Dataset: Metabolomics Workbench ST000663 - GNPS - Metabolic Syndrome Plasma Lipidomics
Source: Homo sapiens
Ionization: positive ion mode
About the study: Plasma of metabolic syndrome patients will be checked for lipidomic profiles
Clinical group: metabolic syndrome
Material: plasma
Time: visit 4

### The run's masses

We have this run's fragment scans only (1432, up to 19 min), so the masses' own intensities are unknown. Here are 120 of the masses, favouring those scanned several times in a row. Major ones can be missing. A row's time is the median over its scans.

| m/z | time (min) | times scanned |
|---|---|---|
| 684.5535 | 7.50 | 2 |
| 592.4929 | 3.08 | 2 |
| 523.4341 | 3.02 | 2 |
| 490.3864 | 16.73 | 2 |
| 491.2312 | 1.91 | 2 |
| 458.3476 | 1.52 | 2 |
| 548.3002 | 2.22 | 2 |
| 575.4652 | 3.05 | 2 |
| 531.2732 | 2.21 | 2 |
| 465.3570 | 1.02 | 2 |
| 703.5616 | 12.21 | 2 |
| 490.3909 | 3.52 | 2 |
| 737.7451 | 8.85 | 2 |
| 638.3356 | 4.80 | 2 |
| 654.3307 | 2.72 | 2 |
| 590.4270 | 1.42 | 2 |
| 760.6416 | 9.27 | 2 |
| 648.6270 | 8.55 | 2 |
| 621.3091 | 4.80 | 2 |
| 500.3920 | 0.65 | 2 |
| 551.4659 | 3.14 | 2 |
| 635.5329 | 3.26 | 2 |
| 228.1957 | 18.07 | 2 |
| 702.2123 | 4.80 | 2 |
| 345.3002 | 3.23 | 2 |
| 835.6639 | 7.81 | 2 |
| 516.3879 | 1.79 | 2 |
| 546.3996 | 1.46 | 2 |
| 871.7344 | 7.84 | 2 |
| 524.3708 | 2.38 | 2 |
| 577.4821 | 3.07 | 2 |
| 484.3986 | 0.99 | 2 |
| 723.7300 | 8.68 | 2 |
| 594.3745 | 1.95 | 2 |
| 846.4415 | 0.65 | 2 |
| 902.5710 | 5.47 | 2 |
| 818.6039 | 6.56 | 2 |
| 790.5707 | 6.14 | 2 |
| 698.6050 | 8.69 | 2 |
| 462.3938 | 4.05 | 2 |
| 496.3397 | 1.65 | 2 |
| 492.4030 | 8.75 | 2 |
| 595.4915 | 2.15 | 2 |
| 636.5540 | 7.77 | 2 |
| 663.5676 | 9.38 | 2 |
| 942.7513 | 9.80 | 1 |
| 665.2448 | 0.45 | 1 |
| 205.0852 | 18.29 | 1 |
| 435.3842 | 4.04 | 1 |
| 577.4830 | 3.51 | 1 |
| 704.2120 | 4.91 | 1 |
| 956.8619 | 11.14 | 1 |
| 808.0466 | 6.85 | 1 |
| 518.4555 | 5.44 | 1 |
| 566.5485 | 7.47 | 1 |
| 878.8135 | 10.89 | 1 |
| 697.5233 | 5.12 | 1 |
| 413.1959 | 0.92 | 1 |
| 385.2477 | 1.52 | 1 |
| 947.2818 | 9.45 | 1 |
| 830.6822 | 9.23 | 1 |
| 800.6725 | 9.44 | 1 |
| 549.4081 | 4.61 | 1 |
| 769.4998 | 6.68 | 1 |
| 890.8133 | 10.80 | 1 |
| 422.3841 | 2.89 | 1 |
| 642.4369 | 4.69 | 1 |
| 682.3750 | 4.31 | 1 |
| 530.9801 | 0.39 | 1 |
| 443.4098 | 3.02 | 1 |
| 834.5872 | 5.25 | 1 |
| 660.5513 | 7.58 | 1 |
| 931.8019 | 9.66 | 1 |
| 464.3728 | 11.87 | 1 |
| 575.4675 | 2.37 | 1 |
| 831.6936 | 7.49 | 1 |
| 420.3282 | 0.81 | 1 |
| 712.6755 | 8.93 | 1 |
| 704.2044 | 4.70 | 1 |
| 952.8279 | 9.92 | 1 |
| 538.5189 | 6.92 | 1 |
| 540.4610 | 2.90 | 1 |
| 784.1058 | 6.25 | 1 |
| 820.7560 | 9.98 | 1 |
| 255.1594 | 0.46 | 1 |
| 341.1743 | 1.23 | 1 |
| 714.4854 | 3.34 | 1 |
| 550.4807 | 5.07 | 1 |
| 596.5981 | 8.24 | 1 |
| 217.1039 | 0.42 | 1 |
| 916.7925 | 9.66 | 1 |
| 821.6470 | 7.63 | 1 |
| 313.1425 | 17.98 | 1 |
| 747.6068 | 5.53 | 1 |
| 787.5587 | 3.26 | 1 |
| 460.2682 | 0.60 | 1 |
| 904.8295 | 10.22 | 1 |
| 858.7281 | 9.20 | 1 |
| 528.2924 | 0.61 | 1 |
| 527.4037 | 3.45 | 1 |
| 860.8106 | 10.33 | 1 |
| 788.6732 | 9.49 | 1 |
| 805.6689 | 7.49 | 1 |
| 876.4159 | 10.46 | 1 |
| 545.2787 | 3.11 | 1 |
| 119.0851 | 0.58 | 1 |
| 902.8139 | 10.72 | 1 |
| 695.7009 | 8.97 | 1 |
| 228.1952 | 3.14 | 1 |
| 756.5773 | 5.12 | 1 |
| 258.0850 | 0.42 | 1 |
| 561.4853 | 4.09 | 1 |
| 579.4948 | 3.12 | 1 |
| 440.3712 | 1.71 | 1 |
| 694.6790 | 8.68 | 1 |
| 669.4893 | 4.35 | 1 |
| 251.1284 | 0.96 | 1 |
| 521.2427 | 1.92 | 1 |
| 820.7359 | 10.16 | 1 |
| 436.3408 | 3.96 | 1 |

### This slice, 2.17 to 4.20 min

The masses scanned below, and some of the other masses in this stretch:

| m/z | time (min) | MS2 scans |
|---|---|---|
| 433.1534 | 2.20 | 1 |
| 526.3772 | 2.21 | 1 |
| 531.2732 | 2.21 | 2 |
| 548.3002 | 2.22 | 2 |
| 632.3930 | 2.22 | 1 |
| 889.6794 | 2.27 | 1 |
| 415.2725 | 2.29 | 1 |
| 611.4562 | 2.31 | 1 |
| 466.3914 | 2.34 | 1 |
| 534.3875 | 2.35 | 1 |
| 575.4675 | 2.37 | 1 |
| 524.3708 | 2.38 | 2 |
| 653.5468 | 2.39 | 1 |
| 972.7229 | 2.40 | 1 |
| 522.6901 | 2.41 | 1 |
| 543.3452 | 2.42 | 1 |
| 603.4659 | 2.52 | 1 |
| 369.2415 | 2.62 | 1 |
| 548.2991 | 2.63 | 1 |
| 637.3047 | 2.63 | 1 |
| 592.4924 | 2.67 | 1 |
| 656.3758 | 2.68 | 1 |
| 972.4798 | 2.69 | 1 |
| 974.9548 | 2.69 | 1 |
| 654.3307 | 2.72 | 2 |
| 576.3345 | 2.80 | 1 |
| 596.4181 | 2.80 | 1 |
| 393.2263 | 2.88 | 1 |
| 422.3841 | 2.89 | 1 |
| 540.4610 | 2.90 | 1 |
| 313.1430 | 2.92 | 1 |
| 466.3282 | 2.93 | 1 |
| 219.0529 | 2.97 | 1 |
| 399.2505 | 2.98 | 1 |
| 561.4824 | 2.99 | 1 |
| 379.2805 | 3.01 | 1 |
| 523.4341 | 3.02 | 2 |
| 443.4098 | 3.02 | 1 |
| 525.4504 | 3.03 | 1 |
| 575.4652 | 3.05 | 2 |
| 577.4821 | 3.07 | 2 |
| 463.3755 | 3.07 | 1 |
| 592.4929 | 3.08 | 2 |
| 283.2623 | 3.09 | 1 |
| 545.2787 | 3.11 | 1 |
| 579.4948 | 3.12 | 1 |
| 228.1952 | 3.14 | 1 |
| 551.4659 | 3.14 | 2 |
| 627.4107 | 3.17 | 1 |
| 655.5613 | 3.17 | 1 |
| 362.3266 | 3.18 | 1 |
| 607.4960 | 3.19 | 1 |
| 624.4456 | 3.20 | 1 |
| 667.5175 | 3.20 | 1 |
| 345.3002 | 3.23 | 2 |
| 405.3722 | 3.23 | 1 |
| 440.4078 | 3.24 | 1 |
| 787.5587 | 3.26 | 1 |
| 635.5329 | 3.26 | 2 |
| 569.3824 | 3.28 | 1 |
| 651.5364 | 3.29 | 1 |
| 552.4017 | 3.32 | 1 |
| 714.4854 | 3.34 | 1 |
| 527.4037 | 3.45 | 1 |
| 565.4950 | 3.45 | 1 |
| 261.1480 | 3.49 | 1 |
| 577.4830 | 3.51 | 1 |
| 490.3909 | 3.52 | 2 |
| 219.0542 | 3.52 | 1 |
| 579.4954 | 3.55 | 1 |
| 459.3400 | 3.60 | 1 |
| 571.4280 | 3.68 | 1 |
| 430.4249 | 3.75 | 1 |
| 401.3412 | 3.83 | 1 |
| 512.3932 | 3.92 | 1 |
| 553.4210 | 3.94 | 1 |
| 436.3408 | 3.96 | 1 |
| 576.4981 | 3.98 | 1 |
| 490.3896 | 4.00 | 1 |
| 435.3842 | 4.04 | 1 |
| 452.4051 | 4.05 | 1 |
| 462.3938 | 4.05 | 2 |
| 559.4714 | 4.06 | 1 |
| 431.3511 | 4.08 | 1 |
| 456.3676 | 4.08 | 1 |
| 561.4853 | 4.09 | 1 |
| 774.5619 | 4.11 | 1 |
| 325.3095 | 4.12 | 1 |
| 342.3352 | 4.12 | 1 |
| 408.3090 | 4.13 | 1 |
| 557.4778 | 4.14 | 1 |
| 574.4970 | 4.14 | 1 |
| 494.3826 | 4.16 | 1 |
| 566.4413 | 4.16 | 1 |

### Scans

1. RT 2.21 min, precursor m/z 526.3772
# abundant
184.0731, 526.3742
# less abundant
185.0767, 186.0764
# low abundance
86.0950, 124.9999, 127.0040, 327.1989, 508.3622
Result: Ion formula probably C26H55NO7P+. The selected precursor is its M+2 isotope peak. Estimated probability 0.74.

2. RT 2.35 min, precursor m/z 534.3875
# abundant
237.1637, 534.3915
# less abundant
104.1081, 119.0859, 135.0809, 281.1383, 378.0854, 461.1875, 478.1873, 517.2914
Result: Ion formula probably C28H57NO6P+. A better scan would help confirm this. Estimated probability 0.72.

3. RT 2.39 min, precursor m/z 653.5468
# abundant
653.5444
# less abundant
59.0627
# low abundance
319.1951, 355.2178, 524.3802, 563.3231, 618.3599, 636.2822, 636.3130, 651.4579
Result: Ion formula probably C38H73N2O6+. Another ion of the same compound would help confirm this.

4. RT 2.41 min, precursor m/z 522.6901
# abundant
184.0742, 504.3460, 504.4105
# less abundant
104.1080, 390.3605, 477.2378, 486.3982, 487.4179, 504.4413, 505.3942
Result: Low-mass fragments fit 104.1080 C5H14NO+. No confident formula. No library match.

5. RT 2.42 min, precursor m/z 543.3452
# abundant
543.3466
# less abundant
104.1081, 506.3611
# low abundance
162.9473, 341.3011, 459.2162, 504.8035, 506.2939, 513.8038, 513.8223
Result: Low-mass fragments fit 104.1081 C5H14NO+. No confident formula. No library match.

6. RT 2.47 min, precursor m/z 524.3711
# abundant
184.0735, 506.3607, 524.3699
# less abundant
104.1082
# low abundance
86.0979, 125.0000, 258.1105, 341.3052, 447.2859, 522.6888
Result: Fragments are those of a lysophosphatidylcholine. Mass fits LPC 18:0, C26H54NO7P, as [M+H]+. Branching and the place of the chain on the backbone are not determined.

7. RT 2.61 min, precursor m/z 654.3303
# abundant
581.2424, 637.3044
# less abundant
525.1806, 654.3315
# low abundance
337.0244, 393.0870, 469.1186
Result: Losses from the precursor: NH3 to 637.3044. [M+NH4]+ of C33H50O8P2; best candidate, uncertain: CC(C)(C)c1ccc(OP2(=O)OCC3(CO2)COP(=O)(Oc2ccc(C(C)(C)C)cc2C(C)(C)C)OC3)c(C(C)(C)C)c1. Estimated probability 0.63.
Possible structures for C33H50O8P2 [M+NH4]+ (probability):
CC(C)(C)c1ccc(OP2(=O)OCC3(CO2)COP(=O)(Oc2ccc(C(C)(C)C)cc2C(C)(C)C)OC3)c(C(C)(C)C)c1, p=0.63
not listed, p=0.37

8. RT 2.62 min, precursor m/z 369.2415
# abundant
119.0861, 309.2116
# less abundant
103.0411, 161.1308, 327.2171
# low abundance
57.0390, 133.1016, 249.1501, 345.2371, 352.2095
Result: Low-mass fragments fit 133.1016 C10H13+, 119.0861 C9H11+. No confident formula. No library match.

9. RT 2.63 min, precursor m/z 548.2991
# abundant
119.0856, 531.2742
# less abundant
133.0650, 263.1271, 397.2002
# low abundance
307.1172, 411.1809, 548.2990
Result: Losses from the precursor: NH3 to 531.2742. Likely formula C33H38O6 ([M+NH4]+, ion C33H42NO6+). Estimated probability 0.90.

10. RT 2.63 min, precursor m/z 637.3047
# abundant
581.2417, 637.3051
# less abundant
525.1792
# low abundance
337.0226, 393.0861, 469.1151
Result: Losses from the precursor: C4H8 to 581.2417. Ion formula probably C33H51O8P2+. Another ion of the same compound would help confirm this. Estimated probability 0.76.

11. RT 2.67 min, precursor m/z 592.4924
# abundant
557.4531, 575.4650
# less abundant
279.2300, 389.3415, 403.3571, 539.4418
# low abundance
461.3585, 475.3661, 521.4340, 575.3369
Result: Likely formula C36H62O5 ([M+NH4]+, ion C36H66NO5+). Estimated probability 0.92.

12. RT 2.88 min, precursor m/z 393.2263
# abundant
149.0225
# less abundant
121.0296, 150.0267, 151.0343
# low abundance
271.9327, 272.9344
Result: Likely formula C22H32O6 ([M+H]+, ion C22H33O6+). Estimated probability 0.92.

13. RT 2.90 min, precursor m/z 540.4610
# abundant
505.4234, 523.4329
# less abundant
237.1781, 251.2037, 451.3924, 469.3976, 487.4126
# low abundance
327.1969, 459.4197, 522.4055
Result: Losses from the precursor: H2O + NH3 to 505.4234. Ion formula probably C32H62NO5+. Estimated probability 0.73.

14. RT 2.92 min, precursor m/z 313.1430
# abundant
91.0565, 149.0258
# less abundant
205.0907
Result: The ion is C19H21O4+. A better scan would help confirm this. Much of the strong signal is not assigned to this ion.

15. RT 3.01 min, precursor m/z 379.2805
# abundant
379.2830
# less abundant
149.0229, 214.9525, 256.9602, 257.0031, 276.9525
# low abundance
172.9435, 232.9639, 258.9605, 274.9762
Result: The ion is C21H40NaO4+. Another ion of the same compound would help confirm this.

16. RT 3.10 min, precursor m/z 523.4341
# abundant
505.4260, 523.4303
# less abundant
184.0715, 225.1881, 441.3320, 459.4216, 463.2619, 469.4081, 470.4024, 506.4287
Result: Losses from the precursor: H2O to 505.4260, CH2O2 + H2O to 459.4216. No confident formula. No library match.

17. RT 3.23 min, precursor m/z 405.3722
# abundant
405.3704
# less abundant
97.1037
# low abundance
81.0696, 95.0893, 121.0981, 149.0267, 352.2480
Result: Ion formula probably C27H49O2+. Possibly formed in the source.

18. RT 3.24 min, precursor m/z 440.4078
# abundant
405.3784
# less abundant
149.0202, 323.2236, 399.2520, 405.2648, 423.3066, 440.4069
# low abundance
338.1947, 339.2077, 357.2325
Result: Ion formula probably C27H54NO3+. A better scan would help confirm this. Much of the strong signal is not assigned to this ion.

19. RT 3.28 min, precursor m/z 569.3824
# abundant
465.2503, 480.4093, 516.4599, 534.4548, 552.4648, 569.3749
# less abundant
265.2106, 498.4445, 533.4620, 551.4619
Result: No confident formula. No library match.

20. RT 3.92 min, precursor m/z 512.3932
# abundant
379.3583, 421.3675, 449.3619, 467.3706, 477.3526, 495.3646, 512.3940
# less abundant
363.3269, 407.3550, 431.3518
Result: Likely formula C29H50O6 ([M+NH4]+, ion C29H54NO6+). Estimated probability 0.87.

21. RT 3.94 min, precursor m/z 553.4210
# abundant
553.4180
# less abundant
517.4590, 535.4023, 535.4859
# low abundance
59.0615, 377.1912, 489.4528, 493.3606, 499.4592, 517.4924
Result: Ion formula probably C31H57N2O6+. Another ion of the same compound would help confirm this.

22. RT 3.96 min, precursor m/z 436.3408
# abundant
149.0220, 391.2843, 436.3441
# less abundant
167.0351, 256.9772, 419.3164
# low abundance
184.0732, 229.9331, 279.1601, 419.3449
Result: Losses from the precursor: NH3 to 419.3164, C2H7N to 391.2843. Ion formula probably C26H46NO4+. A better scan would help confirm this.

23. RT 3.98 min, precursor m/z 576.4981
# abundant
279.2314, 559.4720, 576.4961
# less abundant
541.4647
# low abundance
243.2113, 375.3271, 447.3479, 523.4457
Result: Likely formula C36H62O4 ([M+NH4]+, ion C36H66NO4+). Estimated probability 0.98. Class: Fatty Acyls.

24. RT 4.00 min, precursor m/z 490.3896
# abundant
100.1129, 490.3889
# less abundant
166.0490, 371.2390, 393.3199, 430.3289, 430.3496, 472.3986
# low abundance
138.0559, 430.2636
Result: Likely formula C30H51NO4 ([M+H]+, ion C30H52NO4+). A better scan would help confirm this. Estimated probability 0.88.

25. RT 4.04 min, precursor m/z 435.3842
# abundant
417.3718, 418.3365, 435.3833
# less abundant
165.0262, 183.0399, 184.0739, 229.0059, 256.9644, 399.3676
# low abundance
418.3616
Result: Ion formula probably C28H51O3+. A better scan would help confirm this.

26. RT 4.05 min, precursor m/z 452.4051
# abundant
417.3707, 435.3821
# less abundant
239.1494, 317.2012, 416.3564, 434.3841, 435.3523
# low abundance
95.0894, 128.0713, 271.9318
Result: Losses from the precursor: NH3 to 435.3821, H2O + NH3 to 417.3707. Ion formula probably C28H54NO3+. A better scan would help confirm this. Estimated probability 0.66.
Possible structures for C28H50O3 [M+NH4]+ (probability):
15-(5-nonylfuran-2-yl)pentadecanoic acid, CCCCCCCCCc1ccc(CCCCCCCCCCCCCCC(=O)O)o1, p=0.25
not listed, p=0.75

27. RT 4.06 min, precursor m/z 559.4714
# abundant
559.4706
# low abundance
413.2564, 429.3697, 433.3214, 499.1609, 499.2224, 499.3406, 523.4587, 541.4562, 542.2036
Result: Elutes with scan 23, and together they fit one molecule, C36H62O4, as [M+NH4]+ there and [M+H]+ here. So this ion is probably C36H63O4+.

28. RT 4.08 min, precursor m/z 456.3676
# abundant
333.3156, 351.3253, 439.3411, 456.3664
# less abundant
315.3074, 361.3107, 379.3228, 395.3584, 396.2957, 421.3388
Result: Likely formula C26H46O5 ([M+NH4]+, ion C26H50NO5+). Estimated probability 0.97.
Possible structures for C26H46O5 [M+NH4]+ (probability):
CCCCCCCCCCCCCCCCCC=C1CC(CO)(COC(C)=O)OC1=O, p=0.46
not listed, p=0.54

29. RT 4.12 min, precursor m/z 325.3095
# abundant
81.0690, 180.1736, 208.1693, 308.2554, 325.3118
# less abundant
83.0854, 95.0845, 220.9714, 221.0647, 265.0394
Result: Ion formula probably C21H41O2+. Another ion of the same compound would help confirm this.

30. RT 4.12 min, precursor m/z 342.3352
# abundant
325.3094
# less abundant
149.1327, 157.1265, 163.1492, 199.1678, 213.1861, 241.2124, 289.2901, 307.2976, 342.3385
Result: Ion formula probably C21H44NO2+. Estimated probability 0.88.

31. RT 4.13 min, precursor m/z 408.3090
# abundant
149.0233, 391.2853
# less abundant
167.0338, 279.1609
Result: Losses from the precursor: NH3 to 391.2853. Likely formula C24H38O4 ([M+NH4]+, ion C24H42NO4+). Estimated probability 0.87. Class: Benzene and substituted derivatives.

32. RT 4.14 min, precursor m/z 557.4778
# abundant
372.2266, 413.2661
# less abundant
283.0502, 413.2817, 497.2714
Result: Ion formula probably C33H65O6+. A better scan would help confirm this.

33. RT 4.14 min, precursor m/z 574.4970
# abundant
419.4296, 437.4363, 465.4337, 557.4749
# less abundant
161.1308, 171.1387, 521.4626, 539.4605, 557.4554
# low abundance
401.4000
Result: Losses from the precursor: NH3 to 557.4749, H2O + NH3 to 539.4605. Low-mass fragments fit 171.1387 C10H19O2+. No confident formula. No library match.

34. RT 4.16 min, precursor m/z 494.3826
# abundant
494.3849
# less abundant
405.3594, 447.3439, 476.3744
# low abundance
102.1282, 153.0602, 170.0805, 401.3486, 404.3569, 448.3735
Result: Ion formula probably C29H52NO5+. Estimated probability 0.76.

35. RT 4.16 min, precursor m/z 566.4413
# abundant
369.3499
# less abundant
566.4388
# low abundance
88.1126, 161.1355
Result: [M+NH4]+ of C33H56O6; a weak lead is cholesteryl galactoside, CC(C)CCCC(C)C1CCC2C3CC=C4CC(OC5OC(CO)C(O)C(O)C5O)CCC4(C)C3CCC12C or something close to it. Estimated probability 0.66.

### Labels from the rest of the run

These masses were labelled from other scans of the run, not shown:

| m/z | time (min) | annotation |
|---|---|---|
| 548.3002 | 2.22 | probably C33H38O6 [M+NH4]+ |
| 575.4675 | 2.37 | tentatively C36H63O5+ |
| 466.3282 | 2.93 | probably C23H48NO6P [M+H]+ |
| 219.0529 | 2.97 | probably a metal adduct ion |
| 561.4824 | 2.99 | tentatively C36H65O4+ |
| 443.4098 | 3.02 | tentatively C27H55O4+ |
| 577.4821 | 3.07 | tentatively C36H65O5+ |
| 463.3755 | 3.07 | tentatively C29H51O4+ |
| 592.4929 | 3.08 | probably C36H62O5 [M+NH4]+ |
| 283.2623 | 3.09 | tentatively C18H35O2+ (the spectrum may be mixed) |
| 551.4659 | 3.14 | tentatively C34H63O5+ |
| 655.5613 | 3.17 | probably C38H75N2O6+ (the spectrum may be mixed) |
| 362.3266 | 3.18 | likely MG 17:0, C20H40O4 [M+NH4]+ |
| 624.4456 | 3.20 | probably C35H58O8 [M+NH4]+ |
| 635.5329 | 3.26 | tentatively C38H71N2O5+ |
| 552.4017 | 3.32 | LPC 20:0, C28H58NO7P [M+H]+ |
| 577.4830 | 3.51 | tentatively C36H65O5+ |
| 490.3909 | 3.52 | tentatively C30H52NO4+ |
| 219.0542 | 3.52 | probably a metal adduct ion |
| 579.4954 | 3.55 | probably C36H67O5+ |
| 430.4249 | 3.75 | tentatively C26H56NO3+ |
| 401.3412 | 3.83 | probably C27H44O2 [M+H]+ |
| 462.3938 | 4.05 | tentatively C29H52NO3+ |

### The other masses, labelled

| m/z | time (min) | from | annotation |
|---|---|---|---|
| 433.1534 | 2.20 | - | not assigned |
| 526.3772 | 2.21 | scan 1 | perhaps an isotope peak of C26H55NO7P+ |
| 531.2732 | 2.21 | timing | probably [M+H]+ of the molecule that gives 548.3002 (C33H38O6) |
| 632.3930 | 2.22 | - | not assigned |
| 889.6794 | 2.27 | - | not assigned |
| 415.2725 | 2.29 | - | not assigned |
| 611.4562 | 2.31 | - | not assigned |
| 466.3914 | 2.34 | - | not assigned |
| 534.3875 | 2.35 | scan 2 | tentatively C28H57NO6P+ |
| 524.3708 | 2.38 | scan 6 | LPC 18:0, C26H54NO7P [M+H]+ |
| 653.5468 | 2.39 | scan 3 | tentatively C38H73N2O6+ |
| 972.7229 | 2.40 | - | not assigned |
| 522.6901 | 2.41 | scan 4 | not assigned |
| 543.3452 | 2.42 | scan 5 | not assigned |
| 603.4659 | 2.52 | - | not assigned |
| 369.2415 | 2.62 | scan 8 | not assigned |
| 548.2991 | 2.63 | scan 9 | probably C33H38O6 [M+NH4]+ |
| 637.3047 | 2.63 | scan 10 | tentatively C33H51O8P2+ |
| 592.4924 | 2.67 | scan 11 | probably C36H62O5 [M+NH4]+ |
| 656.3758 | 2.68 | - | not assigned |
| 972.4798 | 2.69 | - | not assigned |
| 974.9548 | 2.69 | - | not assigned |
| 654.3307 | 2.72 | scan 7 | tentatively CC(C)(C)c1ccc(OP2(=O)OCC3(CO2)COP(=O)(Oc2ccc(C(C)(C)C)cc2C(C)(C)C)OC3)c(C(C)(C)C)c1, C33H50O8P2 [M+NH4]+, usually a lab contaminant |
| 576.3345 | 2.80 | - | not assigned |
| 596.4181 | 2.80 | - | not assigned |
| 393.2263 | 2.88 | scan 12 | probably C22H32O6 [M+H]+ |
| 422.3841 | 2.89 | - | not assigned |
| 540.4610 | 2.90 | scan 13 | tentatively C32H62NO5+ |
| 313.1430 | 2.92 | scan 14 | probably C19H21O4+ (the spectrum may be mixed) |
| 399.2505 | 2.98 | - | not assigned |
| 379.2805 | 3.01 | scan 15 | probably C21H40NaO4+ |
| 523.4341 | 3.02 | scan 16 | not assigned |
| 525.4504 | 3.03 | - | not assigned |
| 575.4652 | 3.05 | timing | probably [M+H]+ of the molecule that gives 592.4929 (C36H62O5) |
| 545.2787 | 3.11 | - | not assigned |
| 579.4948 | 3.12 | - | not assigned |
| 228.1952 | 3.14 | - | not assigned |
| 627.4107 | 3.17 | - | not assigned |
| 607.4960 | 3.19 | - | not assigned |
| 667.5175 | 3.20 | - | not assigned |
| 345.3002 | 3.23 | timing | probably [M+H]+ of the molecule that gives 362.3266 (likely MG 17:0) |
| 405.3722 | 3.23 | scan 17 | tentatively C27H49O2+ |
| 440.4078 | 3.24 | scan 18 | tentatively C27H54NO3+ (the spectrum may be mixed) |
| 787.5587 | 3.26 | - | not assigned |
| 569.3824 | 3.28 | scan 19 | not assigned |
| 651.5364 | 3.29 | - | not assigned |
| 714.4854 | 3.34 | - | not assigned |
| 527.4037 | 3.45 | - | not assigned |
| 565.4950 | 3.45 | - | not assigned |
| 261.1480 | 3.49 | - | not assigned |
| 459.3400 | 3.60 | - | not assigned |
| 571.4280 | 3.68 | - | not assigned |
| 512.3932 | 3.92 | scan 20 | probably C29H50O6 [M+NH4]+ |
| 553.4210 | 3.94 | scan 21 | tentatively C31H57N2O6+ |
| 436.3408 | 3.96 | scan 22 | tentatively C26H46NO4+ |
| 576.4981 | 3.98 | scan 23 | probably C36H62O4 [M+NH4]+ |
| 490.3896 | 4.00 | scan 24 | probably C30H51NO4 [M+H]+ |
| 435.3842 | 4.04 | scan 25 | tentatively C28H51O3+ |
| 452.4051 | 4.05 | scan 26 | tentatively C28H54NO3+ |
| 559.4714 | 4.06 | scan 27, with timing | probably [M+H]+ of the molecule that gives 576.4981 (C36H62O4) |
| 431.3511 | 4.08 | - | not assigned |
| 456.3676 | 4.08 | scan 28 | probably C26H46O5 [M+NH4]+ |
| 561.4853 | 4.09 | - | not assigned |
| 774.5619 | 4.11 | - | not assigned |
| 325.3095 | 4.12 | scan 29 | tentatively C21H41O2+ |
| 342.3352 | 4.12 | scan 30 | tentatively C21H44NO2+ |
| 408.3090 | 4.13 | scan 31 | probably C24H38O4 [M+NH4]+ |
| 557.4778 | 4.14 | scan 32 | tentatively C33H65O6+ |
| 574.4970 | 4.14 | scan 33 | not assigned |
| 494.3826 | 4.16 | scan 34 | tentatively C29H52NO5+ |
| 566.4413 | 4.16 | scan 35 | tentatively cholesteryl galactoside or an isomer, C33H56O6 [M+NH4]+ |

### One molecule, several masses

- At 2.22 min, 2 masses probably come from one molecule, C33H38O6: 548.3002 [M+NH4]+ and 531.2732 [M+H]+.
- At 3.08 min, 2 masses probably come from one molecule, C36H62O5: 592.4929 [M+NH4]+ and 575.4652 [M+H]+.
- At 3.18 min, 2 masses probably come from one molecule, likely MG 17:0 (C20H40O4): 362.3266 [M+NH4]+ and 345.3002 [M+H]+.
- At 3.98 min, 2 masses probably come from one molecule, C36H62O4: 576.4981 [M+NH4]+ and 559.4714 [M+H]+.